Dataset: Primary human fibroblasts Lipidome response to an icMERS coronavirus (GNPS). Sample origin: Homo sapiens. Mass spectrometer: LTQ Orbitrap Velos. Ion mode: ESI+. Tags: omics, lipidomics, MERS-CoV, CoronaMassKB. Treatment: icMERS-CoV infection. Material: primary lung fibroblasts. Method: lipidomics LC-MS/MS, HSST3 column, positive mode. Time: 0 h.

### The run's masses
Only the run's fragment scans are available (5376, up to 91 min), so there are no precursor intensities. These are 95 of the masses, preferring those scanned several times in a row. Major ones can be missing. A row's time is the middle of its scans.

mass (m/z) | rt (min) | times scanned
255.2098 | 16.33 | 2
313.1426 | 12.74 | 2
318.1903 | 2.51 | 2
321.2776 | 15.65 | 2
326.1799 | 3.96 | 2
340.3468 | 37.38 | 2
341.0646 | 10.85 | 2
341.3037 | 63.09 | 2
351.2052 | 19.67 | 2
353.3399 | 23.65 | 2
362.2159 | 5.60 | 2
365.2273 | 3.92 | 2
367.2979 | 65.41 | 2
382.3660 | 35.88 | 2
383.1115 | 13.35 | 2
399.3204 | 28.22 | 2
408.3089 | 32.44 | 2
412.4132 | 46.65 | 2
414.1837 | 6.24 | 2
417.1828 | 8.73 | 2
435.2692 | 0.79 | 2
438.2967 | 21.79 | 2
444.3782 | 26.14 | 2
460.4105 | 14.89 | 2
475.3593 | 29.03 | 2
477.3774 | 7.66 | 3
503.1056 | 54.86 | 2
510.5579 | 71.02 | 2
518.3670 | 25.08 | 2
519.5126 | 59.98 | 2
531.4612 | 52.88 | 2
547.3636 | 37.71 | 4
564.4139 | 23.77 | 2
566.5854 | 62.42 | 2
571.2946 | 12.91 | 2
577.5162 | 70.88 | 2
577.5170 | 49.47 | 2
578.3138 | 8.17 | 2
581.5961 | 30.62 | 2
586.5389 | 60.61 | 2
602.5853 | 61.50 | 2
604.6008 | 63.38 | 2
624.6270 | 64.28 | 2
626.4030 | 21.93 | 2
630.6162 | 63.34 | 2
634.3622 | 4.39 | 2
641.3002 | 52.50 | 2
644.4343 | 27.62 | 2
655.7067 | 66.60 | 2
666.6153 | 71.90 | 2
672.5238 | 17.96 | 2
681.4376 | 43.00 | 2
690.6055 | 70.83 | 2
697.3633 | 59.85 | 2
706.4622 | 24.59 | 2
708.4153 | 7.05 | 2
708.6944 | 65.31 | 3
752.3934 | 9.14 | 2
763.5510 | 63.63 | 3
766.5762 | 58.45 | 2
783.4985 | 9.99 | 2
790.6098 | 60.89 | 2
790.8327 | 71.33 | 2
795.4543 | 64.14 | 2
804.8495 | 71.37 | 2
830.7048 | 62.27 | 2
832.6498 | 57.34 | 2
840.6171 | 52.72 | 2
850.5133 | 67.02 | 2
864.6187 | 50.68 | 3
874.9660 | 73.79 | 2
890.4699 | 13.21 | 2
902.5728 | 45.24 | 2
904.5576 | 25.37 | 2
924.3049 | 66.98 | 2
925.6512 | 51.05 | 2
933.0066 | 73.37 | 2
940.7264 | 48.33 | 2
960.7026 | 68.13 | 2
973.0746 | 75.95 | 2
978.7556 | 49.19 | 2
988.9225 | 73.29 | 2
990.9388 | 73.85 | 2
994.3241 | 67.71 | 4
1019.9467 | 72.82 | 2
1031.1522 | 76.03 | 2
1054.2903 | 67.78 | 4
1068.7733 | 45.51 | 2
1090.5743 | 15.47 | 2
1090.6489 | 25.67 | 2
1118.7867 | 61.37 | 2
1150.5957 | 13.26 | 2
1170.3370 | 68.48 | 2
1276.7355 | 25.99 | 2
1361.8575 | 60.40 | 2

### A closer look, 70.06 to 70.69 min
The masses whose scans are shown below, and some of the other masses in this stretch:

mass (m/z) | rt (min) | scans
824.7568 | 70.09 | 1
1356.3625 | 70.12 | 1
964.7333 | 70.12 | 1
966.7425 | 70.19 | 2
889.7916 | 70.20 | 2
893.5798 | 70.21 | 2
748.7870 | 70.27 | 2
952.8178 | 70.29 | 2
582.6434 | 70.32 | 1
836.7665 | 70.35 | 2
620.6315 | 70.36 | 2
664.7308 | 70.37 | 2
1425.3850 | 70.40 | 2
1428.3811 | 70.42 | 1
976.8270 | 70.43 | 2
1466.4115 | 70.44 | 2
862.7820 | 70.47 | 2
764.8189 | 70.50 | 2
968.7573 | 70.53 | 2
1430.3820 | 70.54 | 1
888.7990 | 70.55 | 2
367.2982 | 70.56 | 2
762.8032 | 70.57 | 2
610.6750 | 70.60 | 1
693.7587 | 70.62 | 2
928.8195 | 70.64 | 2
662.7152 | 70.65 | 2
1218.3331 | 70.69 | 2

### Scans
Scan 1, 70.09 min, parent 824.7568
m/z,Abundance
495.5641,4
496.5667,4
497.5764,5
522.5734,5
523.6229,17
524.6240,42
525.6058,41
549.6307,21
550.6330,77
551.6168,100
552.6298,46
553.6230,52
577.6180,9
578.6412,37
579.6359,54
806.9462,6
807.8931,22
Ion formula probably C51H100NO6+. The selected precursor is its M+2 isotope peak.

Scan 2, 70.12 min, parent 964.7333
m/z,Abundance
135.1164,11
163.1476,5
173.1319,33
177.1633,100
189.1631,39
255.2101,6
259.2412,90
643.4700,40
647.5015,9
Ion formula probably C63H98NO6+.
Annotated peaks: 135.1164: C10H15+; 163.1476: C12H19+; 173.1319: C13H17+; 177.1633: C13H21+; 189.1631: C14H21+; 255.2101: C19H27+; 259.2412: C19H31+; 643.4700: C43H63O4+; 647.5015: C43H67O4+

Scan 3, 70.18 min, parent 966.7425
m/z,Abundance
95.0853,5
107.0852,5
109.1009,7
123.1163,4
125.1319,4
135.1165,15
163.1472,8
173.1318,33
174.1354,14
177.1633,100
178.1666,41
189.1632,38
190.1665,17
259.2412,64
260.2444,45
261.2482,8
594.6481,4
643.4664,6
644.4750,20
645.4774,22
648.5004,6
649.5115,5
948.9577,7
Small ions: 173.1318 C13H17+, 163.1472 C12H19+, 135.1165 C10H15+, 109.1009 C8H13+, 107.0852 C8H11+, 95.0853 C7H11+.

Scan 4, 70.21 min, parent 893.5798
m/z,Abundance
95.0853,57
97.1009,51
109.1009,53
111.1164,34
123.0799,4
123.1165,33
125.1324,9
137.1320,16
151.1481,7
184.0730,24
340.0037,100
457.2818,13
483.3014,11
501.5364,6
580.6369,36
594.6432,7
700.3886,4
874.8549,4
Small ions: 151.1481 C11H19+, 137.1320 C10H17+, 125.1324 C9H17+, 123.1165 C9H15+, 111.1164 C8H15+, 109.1009 C8H13+, 97.1009 C7H13+, 95.0853 C7H11+.

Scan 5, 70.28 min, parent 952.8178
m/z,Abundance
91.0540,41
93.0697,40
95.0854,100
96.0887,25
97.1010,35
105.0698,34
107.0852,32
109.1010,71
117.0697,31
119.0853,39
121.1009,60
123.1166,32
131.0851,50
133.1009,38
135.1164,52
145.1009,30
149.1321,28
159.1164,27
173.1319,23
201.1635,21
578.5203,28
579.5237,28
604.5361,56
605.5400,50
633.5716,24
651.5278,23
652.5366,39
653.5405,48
Ion formula probably C61H108NO6+.

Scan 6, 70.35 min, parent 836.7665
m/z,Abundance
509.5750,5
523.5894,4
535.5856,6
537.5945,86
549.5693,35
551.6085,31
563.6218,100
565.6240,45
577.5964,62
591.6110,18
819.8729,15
The ion is C52H102NO6+. This scan alone may not settle the call.

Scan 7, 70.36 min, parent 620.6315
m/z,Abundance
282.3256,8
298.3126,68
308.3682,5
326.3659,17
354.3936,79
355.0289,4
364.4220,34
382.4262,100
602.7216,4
Ion formula probably C41H82NO2+. Some main peaks are unassigned, so the spectrum may be mixed.

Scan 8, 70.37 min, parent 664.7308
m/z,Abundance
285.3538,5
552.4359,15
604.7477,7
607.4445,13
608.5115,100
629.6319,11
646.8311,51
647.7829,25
Reads as inorganic or metal-containing ion.

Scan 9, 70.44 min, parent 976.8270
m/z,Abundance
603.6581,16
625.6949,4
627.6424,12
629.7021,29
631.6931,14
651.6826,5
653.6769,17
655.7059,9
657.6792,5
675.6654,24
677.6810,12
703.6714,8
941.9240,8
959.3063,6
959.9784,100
Ion formula probably C63H110NO6+.

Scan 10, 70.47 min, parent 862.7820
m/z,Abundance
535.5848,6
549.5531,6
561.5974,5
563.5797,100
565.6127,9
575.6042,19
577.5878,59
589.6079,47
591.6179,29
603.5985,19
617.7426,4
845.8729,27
Ion formula probably C54H104NO6+.

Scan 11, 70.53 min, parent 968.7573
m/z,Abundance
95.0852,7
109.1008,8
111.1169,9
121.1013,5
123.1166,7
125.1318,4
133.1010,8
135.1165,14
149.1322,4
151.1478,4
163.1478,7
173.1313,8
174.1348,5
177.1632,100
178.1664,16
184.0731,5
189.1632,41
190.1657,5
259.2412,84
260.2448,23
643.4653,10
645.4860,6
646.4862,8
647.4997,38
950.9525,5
Ion formula probably C63H100NO6+.

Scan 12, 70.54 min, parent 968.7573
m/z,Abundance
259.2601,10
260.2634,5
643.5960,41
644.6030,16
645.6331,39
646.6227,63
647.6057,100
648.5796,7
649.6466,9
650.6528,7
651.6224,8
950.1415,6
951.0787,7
Ion formula probably C63H100NO6+. The selected precursor is its M+2 isotope peak.

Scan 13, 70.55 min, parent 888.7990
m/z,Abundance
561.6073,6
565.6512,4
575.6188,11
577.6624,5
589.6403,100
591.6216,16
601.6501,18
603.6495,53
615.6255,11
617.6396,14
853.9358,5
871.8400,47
Ion formula probably C56H106NO6+.

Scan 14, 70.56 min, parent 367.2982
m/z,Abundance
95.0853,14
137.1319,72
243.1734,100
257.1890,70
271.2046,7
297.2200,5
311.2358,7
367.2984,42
Ion formula probably C26H39O+.
Annotated peaks: 95.0853: C7H11+; 137.1319: C10H17+; 243.1734: C17H23O+; 257.1890: C18H25O+; 271.2046: C19H27O+ loss of C7H12; 297.2200: C21H29O+ loss of C5H10; 311.2358: C22H31O+ loss of C4H8; 367.2984: C26H39O+ precursor

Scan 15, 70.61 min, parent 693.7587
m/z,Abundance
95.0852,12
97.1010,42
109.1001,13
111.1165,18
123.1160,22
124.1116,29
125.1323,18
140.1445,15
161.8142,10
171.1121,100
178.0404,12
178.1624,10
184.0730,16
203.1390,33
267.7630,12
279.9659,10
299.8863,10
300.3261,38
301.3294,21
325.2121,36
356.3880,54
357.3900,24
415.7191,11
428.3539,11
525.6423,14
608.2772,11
Small ions: 125.1323 C9H17+, 124.1116 C8H14N+, 123.1160 C9H15+, 111.1165 C8H15+, 97.1010 C7H13+, 95.0852 C7H11+.

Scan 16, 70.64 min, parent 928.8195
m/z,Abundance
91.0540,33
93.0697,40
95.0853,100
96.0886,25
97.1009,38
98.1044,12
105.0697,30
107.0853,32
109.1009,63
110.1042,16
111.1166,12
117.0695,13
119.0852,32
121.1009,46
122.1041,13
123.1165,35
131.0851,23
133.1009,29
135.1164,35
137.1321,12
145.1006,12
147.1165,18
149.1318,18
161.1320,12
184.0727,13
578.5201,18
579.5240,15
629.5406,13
Ion formula probably C59H108NO6+.

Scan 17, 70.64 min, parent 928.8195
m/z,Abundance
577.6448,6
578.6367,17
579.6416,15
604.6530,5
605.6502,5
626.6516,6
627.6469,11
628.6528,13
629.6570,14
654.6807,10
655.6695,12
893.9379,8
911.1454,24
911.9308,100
Ion formula probably C59H108NO6+. The selected precursor is its M+2 isotope peak.

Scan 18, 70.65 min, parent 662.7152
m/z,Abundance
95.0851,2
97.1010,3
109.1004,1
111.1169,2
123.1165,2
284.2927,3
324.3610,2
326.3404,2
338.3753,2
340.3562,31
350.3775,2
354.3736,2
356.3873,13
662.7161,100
Ion formula probably C45H92NO+.
Possible structures for C45H91NO [M+H]+ (probability): 0.17 CCCCCCCCCCCCCCCCCCCCCCCNC(=O)CCCCCCCCCCCCCCCCCCCCC (in silico); 0.83 other
Annotated peaks: 95.0851: C7H11+; 97.1010: C7H13+; 109.1004: C8H13+; 111.1169: C8H15+; 123.1165: C9H15+; 324.3610: C22H46N+; 326.3404: C21H44NO+; 340.3562: C22H46NO+; 350.3775: C24H48N+; 354.3736: C23H48NO+; 356.3873: C23H50NO+; 662.7161: C45H92NO+ precursor

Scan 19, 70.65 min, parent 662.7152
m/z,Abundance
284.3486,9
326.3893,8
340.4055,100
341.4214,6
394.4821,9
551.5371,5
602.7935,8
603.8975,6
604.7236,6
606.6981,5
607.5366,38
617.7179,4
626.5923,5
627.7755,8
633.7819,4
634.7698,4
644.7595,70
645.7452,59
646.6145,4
Reads as inorganic or metal-containing ion.

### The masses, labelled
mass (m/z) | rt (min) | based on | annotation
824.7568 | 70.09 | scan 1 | perhaps an isotope peak of C51H100NO6+
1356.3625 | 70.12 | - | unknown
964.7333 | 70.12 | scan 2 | tentatively C63H98NO6+
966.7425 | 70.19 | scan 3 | unknown
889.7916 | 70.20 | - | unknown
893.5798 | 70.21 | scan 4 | unknown
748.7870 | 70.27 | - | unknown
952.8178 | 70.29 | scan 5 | perhaps an isotope peak of C61H108NO6+
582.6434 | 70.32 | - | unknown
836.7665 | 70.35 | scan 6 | probably C52H102NO6+
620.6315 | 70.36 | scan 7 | tentatively C41H82NO2+ (the spectrum may be mixed)
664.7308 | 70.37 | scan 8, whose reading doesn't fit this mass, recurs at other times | unknown (perhaps background, or a peak's tail)
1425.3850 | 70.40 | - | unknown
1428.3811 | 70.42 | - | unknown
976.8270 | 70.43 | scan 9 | tentatively C63H110NO6+
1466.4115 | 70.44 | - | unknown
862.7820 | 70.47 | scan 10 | tentatively C54H104NO6+
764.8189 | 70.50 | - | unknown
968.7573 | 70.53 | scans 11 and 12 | perhaps an isotope peak of C63H100NO6+
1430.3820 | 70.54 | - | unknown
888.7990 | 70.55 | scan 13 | tentatively C56H106NO6+
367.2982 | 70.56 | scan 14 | tentatively C26H39O+
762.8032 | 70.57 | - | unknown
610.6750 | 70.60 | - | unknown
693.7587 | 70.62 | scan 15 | unknown
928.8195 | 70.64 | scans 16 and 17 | perhaps an isotope peak of C59H108NO6+
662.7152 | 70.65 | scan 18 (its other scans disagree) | tentatively C45H92NO+
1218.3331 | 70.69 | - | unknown